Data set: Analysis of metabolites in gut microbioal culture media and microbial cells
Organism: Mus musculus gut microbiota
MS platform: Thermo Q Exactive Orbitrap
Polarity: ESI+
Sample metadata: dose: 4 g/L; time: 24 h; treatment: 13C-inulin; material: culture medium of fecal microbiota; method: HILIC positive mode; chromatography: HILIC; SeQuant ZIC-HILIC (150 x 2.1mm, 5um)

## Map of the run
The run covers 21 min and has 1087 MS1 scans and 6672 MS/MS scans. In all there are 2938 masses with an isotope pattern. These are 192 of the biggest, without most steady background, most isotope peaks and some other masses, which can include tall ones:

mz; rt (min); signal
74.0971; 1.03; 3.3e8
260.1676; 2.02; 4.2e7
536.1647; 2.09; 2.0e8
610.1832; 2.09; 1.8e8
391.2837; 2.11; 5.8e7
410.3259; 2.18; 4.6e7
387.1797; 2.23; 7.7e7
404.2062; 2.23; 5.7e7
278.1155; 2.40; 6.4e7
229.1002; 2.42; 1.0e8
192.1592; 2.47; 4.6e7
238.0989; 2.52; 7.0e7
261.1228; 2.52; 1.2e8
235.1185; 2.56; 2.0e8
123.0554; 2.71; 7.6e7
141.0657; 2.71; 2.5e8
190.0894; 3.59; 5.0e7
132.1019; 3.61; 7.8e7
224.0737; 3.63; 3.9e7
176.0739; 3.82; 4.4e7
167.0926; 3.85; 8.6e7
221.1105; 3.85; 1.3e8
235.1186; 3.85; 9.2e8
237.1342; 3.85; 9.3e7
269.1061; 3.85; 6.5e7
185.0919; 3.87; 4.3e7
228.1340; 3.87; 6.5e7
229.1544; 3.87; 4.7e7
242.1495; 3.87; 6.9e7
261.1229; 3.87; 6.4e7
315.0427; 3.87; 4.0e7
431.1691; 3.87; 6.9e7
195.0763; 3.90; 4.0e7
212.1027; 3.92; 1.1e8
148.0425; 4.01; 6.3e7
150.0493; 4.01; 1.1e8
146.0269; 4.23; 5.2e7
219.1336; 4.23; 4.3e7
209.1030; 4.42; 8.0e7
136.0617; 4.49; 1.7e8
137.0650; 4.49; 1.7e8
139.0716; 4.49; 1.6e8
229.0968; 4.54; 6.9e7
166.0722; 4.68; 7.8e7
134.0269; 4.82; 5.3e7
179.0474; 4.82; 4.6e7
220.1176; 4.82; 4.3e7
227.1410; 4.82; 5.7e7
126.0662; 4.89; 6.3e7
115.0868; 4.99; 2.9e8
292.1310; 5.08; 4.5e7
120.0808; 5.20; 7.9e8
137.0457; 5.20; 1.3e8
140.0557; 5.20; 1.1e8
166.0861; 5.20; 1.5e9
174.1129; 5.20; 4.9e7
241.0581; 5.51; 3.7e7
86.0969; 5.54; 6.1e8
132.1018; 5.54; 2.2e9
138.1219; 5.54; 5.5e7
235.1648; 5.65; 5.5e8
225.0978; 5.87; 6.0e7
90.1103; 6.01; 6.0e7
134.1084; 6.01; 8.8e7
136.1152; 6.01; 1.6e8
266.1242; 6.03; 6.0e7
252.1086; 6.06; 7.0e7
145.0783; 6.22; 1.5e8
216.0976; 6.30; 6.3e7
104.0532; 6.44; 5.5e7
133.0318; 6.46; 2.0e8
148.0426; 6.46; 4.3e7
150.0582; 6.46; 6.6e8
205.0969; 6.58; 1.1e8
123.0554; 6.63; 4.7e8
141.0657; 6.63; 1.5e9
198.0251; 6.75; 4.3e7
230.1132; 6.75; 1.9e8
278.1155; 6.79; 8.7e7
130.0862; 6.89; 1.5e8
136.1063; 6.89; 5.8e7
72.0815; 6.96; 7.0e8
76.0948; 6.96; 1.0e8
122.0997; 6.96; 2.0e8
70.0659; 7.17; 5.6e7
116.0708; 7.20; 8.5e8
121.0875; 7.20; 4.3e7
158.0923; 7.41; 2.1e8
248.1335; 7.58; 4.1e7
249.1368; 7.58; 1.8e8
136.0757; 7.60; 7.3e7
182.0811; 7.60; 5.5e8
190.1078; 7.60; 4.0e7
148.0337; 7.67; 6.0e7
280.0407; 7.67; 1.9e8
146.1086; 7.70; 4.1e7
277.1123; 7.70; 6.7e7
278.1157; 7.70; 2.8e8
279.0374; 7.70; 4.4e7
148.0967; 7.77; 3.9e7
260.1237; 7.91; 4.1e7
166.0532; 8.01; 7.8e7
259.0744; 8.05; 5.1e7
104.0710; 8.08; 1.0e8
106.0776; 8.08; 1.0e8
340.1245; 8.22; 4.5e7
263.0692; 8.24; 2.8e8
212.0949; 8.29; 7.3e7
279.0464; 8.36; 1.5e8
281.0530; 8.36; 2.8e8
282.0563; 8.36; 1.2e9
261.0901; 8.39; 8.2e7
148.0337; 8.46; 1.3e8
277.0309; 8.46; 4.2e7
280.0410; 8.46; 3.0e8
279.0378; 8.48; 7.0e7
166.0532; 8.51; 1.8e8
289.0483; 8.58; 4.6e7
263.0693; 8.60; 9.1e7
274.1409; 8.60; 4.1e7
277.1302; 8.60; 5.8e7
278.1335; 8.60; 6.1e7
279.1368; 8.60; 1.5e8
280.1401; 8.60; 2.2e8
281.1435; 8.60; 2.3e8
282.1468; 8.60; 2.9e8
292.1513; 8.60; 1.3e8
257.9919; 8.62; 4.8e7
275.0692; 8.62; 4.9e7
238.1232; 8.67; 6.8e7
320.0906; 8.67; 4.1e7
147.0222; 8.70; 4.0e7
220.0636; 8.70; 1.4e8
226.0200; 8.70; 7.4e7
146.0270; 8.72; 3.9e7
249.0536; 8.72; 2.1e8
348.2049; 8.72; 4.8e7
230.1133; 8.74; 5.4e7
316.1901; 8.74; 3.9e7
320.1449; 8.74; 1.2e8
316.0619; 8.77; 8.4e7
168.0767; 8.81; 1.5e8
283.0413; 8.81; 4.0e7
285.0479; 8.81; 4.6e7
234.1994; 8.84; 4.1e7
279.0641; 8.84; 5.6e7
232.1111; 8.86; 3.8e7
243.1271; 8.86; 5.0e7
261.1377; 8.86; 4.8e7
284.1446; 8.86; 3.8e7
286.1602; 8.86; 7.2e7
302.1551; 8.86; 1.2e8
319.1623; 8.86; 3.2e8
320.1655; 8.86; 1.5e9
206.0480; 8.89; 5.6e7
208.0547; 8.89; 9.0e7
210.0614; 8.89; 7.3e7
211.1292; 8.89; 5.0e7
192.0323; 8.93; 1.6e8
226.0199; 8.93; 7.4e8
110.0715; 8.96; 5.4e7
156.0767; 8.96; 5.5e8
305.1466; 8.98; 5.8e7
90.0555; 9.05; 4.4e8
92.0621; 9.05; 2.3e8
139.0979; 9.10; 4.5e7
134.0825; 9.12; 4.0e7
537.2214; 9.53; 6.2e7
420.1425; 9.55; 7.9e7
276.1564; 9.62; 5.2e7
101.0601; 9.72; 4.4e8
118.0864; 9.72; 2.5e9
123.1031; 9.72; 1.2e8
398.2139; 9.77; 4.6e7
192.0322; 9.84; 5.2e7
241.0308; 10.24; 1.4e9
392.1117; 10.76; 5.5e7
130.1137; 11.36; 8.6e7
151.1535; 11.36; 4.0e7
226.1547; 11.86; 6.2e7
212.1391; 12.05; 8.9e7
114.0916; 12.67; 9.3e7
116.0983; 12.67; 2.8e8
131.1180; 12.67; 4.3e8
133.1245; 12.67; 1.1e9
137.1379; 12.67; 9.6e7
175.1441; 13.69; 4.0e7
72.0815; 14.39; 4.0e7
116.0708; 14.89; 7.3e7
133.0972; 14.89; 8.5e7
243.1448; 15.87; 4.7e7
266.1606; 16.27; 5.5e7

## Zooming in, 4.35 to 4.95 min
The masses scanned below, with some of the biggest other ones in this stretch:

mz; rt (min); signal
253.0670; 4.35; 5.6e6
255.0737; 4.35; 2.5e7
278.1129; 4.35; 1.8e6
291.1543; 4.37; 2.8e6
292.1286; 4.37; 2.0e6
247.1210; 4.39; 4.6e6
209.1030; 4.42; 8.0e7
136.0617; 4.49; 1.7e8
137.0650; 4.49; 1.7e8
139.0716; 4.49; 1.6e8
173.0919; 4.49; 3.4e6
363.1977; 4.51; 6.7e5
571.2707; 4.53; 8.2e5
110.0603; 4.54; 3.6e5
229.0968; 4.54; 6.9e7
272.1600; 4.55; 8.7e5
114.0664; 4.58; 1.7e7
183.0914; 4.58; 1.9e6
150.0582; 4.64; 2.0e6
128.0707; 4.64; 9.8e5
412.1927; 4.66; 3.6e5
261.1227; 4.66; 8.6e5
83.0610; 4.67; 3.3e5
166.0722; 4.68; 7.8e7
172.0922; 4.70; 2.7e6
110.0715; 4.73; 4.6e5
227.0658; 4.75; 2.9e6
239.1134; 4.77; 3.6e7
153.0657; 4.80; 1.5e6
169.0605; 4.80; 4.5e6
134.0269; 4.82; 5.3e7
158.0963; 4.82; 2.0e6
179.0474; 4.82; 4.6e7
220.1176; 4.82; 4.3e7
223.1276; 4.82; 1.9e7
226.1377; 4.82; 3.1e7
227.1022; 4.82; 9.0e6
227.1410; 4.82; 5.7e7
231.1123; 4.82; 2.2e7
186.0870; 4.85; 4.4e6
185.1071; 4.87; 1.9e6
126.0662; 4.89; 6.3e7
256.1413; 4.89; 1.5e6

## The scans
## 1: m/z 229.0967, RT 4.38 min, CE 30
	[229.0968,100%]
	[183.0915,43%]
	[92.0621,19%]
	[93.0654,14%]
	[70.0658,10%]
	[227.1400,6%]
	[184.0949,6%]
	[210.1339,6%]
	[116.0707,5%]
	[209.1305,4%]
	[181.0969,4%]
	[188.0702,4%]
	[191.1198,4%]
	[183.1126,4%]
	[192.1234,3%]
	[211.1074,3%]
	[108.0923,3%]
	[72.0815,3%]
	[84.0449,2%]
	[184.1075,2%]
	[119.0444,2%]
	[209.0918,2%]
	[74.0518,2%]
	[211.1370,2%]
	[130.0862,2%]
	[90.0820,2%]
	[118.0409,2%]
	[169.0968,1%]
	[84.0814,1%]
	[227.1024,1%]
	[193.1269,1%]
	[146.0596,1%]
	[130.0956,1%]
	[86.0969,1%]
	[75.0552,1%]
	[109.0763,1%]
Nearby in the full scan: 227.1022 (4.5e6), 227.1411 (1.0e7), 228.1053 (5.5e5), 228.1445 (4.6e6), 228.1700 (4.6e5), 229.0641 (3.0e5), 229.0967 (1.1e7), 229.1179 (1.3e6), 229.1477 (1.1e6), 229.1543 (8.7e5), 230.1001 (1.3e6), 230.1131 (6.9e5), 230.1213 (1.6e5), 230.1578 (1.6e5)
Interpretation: Tentative composition C13H13N2O2+.
Peak assignments:
  229.0968 C13H13N2O2+ precursor
  188.0702 C11H10NO2+
  183.0915 C12H11N2+
  92.0621 C7H8+•
  84.0449 C4H6NO+
  70.0658 C4H8N+

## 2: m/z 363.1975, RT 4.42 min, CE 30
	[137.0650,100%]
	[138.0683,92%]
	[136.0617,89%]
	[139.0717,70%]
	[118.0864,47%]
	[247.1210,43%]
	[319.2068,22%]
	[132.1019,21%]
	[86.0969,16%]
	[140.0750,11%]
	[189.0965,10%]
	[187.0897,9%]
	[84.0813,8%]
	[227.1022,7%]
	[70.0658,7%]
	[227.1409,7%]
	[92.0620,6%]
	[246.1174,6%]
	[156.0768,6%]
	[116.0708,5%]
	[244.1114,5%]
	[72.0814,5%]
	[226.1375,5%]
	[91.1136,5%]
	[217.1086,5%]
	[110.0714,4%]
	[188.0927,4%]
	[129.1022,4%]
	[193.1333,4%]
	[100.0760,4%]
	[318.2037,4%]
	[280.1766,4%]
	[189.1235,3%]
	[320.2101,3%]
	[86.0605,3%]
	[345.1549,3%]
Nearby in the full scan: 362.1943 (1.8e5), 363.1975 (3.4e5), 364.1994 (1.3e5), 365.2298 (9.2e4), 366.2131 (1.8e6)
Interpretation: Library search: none. Formula: undetermined. Low-mass fragments fit 156.0768 C6H10N3O2+, 118.0864 C5H12NO2+, 116.0708 C5H10NO2+, 86.0969 C5H12N+, 84.0813 C5H10N+, 70.0658 C4H8N+.

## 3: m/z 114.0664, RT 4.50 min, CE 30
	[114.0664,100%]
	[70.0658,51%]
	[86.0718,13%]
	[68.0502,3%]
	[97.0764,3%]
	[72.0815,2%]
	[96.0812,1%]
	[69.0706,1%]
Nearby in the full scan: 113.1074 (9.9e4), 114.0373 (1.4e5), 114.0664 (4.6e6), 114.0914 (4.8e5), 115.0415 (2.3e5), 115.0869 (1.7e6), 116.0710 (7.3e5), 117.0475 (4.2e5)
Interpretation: Composition C4H8N3O+; not identified further.

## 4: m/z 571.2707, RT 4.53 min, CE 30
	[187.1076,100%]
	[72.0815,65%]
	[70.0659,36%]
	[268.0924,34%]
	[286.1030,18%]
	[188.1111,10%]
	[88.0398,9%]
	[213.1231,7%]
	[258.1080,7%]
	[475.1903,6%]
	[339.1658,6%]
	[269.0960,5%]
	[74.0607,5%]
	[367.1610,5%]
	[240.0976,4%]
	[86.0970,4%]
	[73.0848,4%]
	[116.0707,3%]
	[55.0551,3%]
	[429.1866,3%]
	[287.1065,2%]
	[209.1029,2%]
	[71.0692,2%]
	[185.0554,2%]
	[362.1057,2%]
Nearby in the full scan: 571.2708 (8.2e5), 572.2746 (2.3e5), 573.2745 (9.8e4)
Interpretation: Tentative composition C24H39N6O10+.
Peak assignments:
  286.1030 C11H16N3O6+
  268.0924 C11H14N3O5+
  258.1080 C10H16N3O5+
  240.0976 C10H14N3O4+
  213.1231 C10H17N2O3+
  187.1076 C8H15N2O3+
  88.0398 C3H6NO2+
  74.0607 C3H8NO+
  72.0815 C4H10N+
  70.0659 C4H8N+

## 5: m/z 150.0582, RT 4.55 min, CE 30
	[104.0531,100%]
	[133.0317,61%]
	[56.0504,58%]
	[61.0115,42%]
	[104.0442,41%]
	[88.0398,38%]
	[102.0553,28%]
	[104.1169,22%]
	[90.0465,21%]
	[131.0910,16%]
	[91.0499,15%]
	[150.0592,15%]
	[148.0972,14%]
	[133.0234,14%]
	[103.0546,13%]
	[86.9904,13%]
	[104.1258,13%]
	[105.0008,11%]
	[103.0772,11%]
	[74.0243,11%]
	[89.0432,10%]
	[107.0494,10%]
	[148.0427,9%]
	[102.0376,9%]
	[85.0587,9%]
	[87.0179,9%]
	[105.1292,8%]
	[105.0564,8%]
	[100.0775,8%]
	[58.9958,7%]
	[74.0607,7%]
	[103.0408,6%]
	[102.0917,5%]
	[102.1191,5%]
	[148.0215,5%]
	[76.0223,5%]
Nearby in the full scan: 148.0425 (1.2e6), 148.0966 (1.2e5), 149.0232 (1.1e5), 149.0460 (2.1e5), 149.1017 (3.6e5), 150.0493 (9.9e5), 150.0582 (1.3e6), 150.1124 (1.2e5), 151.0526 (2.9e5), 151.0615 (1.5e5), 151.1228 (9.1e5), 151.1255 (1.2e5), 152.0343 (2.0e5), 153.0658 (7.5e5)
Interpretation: [M+H]+ of C5H11NO2S; best candidate, uncertain: Methionine, CSCCC(N)C(=O)O. Likely class: Carboxylic acids and derivatives.
Ranked candidates for C5H11NO2S [M+H]+:
  Methionine, CSCCC(N)C(=O)O 0.61
  [(1R)-1-amino-3-methylsulfanylpropyl] formate, CSCCC(N)OC=O 0.04
  not listed 0.35
Peak assignments:
  150.0592 C5H12NO2S+ precursor
  133.0317 C5H9O2S+
  105.0008 C3H5O2S+
  104.0531 C4H10NS+
  102.0917 C5H12NO+
  102.0553 C4H8NO2+
  102.0376 C4H8NS+
  88.0398 C3H6NO2+
  86.9904 C3H3OS+
  76.0223 C2H6NS+
  74.0607 C3H8NO+
  74.0243 C2H4NO2+
  61.0115 C2H5S+
  58.9958 C2H3S+
  56.0504 C3H6N+

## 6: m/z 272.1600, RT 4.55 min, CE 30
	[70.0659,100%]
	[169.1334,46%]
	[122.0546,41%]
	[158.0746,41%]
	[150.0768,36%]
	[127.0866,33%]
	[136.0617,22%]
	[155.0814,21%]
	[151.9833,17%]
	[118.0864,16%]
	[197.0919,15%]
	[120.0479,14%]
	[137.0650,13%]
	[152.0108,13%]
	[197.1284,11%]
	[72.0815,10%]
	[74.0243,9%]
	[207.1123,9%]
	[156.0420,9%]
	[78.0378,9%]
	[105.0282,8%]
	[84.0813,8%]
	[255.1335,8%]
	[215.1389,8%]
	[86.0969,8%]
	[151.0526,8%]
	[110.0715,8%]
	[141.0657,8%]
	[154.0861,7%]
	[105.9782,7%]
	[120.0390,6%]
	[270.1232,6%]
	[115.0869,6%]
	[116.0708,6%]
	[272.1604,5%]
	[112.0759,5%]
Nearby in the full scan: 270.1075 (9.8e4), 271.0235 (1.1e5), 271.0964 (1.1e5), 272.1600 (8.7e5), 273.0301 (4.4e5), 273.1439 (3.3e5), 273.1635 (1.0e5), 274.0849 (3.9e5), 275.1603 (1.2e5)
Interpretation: Ion C12H22N3O4+, likely [M+H]+ of C12H21N3O4; structure open.
Ranked candidates for C12H21N3O4 [M+H]+:
  Pro-Gly-Val, CC(C)C(NC(=O)CNC(=O)C1CCCN1)C(=O)O 0.10
  not listed 0.90
Peak assignments:
  272.1604 C12H22N3O4+ precursor
  255.1335 C12H19N2O4+
  215.1389 C10H19N2O3+
  207.1123 C11H15N2O2+
  197.1284 C10H17N2O2+
  197.0919 C9H13N2O3+
  169.1334 C9H17N2O+
  155.0814 C7H11N2O2+
  154.0861 C8H12NO2+
  150.0768 C5H12NO4+
  141.0657 C6H9N2O2+
  127.0866 C6H11N2O+
  118.0864 C5H12NO2+
  116.0708 C5H10NO2+
  115.0869 C5H11N2O+
  112.0759 C6H10NO+
  110.0715 C5H8N3+
  86.0969 C5H12N+
  84.0813 C5H10N+
  74.0243 C2H4NO2+
  72.0815 C4H10N+
  70.0659 C4H8N+

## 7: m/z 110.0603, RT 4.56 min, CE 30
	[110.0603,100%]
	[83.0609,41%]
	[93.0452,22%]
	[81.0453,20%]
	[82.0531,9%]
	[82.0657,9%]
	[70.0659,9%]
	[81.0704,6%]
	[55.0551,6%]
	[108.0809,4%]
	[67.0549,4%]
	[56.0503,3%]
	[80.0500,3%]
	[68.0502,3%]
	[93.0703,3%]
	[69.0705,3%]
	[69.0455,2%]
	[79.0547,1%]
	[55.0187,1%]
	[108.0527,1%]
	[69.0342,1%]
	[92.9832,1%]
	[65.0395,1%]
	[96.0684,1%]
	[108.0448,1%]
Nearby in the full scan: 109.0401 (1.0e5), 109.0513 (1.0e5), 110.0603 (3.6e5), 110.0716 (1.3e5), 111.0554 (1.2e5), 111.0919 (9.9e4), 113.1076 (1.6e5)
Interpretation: Tentative composition C6H8NO+. This ion alone may not settle the call.

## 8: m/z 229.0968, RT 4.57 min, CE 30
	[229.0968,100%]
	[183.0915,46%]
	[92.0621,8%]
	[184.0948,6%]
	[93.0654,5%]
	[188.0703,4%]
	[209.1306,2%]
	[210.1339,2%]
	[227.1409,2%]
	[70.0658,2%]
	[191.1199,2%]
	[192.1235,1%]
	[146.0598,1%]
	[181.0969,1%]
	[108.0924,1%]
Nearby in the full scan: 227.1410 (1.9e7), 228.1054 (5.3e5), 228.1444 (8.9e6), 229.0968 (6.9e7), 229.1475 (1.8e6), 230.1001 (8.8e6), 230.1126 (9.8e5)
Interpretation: Tentative composition C13H13N2O2+.
Ranked candidates for C13H12N2O2 [M+H]+:
  CC1=NC(C(=O)O)Cc2c1[nH]c1ccccc21 0.31
  not listed 0.69
Peak assignments:
  229.0968 C13H13N2O2+ precursor
  188.0703 C11H10NO2+
  183.0915 C12H11N2+
  92.0621 C7H8+•

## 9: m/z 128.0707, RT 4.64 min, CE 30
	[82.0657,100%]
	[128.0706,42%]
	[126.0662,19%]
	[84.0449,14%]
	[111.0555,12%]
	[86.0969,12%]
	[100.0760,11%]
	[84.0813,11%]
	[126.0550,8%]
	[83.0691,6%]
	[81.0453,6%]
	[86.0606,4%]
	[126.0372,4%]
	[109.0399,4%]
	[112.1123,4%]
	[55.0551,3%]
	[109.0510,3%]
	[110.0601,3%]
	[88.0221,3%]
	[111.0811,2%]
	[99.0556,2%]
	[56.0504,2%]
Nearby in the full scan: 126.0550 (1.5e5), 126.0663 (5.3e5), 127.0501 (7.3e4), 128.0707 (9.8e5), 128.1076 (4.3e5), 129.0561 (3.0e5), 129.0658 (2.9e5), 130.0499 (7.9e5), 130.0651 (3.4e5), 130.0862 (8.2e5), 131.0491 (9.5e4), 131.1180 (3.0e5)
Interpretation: Composition C6H10NO2+; not identified further.
Peak assignments:
  128.0706 C6H10NO2+ precursor
  100.0760 C5H10NO+
  86.0606 C4H8NO+
  84.0813 C5H10N+
  84.0449 C4H6NO+
  82.0657 C5H8N+

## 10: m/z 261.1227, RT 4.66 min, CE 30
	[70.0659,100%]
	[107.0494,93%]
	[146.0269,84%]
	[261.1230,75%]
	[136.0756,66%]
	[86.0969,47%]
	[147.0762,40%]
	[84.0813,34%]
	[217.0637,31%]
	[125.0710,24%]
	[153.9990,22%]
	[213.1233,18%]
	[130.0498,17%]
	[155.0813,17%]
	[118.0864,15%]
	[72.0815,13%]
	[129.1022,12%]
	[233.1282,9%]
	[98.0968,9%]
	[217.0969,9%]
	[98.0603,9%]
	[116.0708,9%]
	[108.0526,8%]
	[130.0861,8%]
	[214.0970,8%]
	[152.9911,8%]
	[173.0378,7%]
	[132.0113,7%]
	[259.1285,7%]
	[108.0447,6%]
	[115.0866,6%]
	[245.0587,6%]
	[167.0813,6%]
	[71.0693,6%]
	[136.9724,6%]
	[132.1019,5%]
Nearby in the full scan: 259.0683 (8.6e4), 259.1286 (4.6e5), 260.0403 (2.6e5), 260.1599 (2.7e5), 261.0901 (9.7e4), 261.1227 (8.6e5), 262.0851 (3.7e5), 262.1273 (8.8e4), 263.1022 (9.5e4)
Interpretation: [M+H]+ of C14H16N2O3: cyclo(tyrosyl-prolyl), O=C1NC(Cc2ccc(O)cc2)C(=O)N2CCCC12, or an isomer much like it. Likely class: Carboxylic acids and derivatives.
Ranked candidates for C14H16N2O3 [M+H]+:
  cyclo(tyrosyl-prolyl), O=C1NC(Cc2ccc(O)cc2)C(=O)N2CCCC12 0.31
  not listed 0.69
Peak assignments:
  261.1230 C14H17N2O3+ precursor
  233.1282 C13H17N2O2+
  217.0969 C12H13N2O2+
  167.0813 C8H11N2O2+
  155.0813 C7H11N2O2+
  147.0762 C5H11N2O3+
  136.0756 C8H10NO+
  130.0861 C6H12NO2+
  130.0498 C5H8NO3+
  129.1022 C6H13N2O+
  125.0710 C6H9N2O+
  118.0864 C5H12NO2+
  116.0708 C5H10NO2+
  115.0866 C5H11N2O+
  108.0447 C6H6NO+
  107.0494 C7H7O+
  98.0968 C6H12N+
  98.0603 C5H8NO+
  86.0969 C5H12N+
  84.0813 C5H10N+
  72.0815 C4H10N+
  70.0659 C4H8N+

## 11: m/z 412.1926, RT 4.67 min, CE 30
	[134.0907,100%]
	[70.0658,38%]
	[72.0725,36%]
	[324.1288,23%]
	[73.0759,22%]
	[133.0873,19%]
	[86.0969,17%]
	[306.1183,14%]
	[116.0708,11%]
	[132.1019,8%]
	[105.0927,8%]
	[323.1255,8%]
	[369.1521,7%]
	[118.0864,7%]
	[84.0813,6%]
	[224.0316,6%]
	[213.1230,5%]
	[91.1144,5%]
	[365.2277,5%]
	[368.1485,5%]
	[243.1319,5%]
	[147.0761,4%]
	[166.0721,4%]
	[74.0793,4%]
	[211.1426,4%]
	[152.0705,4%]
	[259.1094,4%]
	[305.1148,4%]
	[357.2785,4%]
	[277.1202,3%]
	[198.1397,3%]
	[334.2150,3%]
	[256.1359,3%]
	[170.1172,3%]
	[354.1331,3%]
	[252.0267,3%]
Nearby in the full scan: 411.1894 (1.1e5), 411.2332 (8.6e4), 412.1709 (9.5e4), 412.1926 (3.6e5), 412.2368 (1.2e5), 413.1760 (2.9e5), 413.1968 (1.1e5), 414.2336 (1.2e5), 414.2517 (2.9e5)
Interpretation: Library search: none. Formula: undetermined. Low-mass fragments fit 118.0864 C5H12NO2+, 116.0708 C5H10NO2+, 86.0969 C5H12N+, 84.0813 C5H10N+, 73.0759 C3H9N2+, 70.0658 C4H8N+.

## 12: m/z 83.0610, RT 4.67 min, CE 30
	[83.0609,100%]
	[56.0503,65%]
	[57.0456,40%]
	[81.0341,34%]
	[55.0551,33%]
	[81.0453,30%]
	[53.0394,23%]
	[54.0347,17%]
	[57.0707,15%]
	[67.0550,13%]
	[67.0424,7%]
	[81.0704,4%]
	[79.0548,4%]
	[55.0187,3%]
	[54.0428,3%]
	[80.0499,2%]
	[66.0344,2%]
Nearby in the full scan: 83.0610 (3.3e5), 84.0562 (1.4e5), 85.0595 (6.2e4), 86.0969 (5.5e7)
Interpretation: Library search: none. Formula: undetermined. Losses from the precursor: HCN to 56.0503. Low-mass fragments fit 81.0453 C4H5N2+, 57.0456 C2H5N2+, 56.0503 C3H6N+, 55.0551 C4H7+, 54.0347 C3H4N+, 53.0394 C4H5+.

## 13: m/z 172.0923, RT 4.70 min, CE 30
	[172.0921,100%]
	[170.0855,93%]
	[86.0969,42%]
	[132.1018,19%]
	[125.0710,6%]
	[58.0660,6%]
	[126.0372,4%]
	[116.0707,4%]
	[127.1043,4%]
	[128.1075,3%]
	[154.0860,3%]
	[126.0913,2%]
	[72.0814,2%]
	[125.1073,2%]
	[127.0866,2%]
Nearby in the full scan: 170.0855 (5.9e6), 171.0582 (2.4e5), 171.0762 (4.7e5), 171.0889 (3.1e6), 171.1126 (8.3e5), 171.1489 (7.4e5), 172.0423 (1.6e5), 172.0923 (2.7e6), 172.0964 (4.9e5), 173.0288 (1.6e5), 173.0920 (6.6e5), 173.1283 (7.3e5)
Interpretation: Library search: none. Formula: undetermined. Low-mass fragments fit 86.0969 C5H12N+, 58.0660 C3H8N+.

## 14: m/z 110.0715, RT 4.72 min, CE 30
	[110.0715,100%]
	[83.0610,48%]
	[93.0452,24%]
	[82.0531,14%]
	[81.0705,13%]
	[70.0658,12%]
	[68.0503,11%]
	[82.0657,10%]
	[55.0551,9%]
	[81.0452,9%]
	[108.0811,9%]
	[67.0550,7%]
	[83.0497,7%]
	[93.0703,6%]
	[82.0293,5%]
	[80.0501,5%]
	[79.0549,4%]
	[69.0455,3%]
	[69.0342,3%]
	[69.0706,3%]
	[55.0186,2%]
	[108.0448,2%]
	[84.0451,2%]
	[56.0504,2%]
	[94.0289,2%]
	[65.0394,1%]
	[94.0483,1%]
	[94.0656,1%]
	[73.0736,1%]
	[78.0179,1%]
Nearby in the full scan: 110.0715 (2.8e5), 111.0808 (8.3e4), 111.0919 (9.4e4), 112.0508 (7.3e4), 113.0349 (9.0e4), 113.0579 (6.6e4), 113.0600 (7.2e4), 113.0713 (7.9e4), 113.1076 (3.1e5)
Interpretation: Composition C5H8N3+; not identified further. Possibly formed in the source.
Peak assignments:
  110.0715 C5H8N3+ precursor
  93.0452 C5H5N2+
  83.0610 C4H7N2+
  81.0452 C4H5N2+
  70.0658 C4H8N+
  69.0455 C3H5N2+
  68.0503 C4H6N+
  55.0551 C4H7+

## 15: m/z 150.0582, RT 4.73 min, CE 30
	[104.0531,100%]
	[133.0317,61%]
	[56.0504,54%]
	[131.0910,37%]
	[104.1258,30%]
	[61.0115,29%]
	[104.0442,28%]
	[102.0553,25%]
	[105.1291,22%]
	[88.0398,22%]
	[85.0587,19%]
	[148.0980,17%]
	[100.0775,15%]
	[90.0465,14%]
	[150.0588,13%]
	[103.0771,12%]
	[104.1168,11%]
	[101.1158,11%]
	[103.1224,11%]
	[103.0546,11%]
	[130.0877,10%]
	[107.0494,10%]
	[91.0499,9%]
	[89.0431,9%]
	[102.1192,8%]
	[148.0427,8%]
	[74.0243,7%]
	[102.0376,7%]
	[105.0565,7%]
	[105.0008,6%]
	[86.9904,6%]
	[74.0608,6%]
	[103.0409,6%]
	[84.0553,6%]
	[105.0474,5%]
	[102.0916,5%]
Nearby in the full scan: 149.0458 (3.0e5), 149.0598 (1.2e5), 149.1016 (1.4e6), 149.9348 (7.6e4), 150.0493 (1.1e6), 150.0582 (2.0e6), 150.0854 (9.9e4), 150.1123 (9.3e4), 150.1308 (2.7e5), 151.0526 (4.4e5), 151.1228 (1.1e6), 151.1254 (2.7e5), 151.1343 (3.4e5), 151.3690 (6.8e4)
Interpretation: [M+H]+ of C5H11NO2S; best candidate, uncertain: Methionine, CSCCC(N)C(=O)O. Likely class: Carboxylic acids and derivatives.
Ranked candidates for C5H11NO2S [M+H]+:
  Methionine, CSCCC(N)C(=O)O 0.57
  [(1R)-1-amino-3-methylsulfanylpropyl] formate, CSCCC(N)OC=O 0.04
  not listed 0.39
Peak assignments:
  150.0588 C5H12NO2S+ precursor
  133.0317 C5H9O2S+
  105.0008 C3H5O2S+
  104.0531 C4H10NS+
  102.0916 C5H12NO+
  102.0553 C4H8NO2+
  102.0376 C4H8NS+
  88.0398 C3H6NO2+
  86.9904 C3H3OS+
  74.0608 C3H8NO+
  74.0243 C2H4NO2+
  61.0115 C2H5S+
  56.0504 C3H6N+

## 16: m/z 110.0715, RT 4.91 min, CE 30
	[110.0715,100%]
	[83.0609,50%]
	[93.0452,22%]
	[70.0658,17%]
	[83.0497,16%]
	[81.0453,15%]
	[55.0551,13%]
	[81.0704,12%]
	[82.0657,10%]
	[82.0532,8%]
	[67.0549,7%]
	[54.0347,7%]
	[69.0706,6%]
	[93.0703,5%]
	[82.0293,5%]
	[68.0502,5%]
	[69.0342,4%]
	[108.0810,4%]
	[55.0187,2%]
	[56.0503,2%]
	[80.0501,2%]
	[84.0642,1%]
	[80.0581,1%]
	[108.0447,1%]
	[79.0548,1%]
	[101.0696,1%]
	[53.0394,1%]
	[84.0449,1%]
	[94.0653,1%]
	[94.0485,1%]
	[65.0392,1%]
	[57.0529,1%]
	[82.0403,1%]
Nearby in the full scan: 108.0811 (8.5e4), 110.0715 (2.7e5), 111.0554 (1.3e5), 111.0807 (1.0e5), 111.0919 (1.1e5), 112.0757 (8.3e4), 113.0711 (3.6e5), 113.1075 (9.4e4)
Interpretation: Composition C5H8N3+; not identified further. Possibly formed in the source.
Peak assignments:
  110.0715 C5H8N3+ precursor
  93.0452 C5H5N2+
  83.0609 C4H7N2+
  81.0453 C4H5N2+
  70.0658 C4H8N+
  68.0502 C4H6N+
  56.0503 C3H6N+
  55.0551 C4H7+
  54.0347 C3H4N+

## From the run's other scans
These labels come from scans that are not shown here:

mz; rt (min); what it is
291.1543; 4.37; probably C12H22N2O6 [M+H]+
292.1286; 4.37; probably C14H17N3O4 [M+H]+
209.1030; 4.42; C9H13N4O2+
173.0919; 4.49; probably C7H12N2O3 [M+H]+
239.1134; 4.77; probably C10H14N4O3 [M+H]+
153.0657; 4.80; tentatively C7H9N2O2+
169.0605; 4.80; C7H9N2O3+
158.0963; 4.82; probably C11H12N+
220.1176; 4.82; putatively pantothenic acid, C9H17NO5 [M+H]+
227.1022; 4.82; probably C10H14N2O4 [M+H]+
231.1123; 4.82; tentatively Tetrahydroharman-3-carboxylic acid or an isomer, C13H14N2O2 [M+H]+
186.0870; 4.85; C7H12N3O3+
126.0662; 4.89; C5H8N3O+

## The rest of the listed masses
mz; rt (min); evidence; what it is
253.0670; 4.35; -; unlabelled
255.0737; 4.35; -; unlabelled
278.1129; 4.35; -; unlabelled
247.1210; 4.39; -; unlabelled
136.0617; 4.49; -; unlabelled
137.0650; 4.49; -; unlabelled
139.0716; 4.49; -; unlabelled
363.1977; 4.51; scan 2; unlabelled
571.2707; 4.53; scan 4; tentatively C24H39N6O10+
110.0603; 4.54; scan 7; tentatively C6H8NO+
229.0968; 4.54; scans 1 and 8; tentatively C13H13N2O2+
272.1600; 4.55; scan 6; probably C12H21N3O4 [M+H]+
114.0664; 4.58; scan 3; probably C4H8N3O+
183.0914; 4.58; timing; probably an in-source fragment of the molecule that gives 229.0968 (tentatively C13H13N2O2+)
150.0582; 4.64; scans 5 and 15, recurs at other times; tentatively Methionine, C5H11NO2S [M+H]+ (perhaps background, or a peak's tail)
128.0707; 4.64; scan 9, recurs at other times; C6H10NO2+ (perhaps background, or a peak's tail)
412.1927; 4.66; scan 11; unlabelled
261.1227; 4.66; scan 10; cyclo(tyrosyl-prolyl) or an isomer, C14H16N2O3 [M+H]+
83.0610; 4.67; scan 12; unlabelled
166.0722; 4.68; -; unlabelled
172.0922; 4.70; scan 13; unlabelled
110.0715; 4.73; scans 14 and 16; C5H8N3+
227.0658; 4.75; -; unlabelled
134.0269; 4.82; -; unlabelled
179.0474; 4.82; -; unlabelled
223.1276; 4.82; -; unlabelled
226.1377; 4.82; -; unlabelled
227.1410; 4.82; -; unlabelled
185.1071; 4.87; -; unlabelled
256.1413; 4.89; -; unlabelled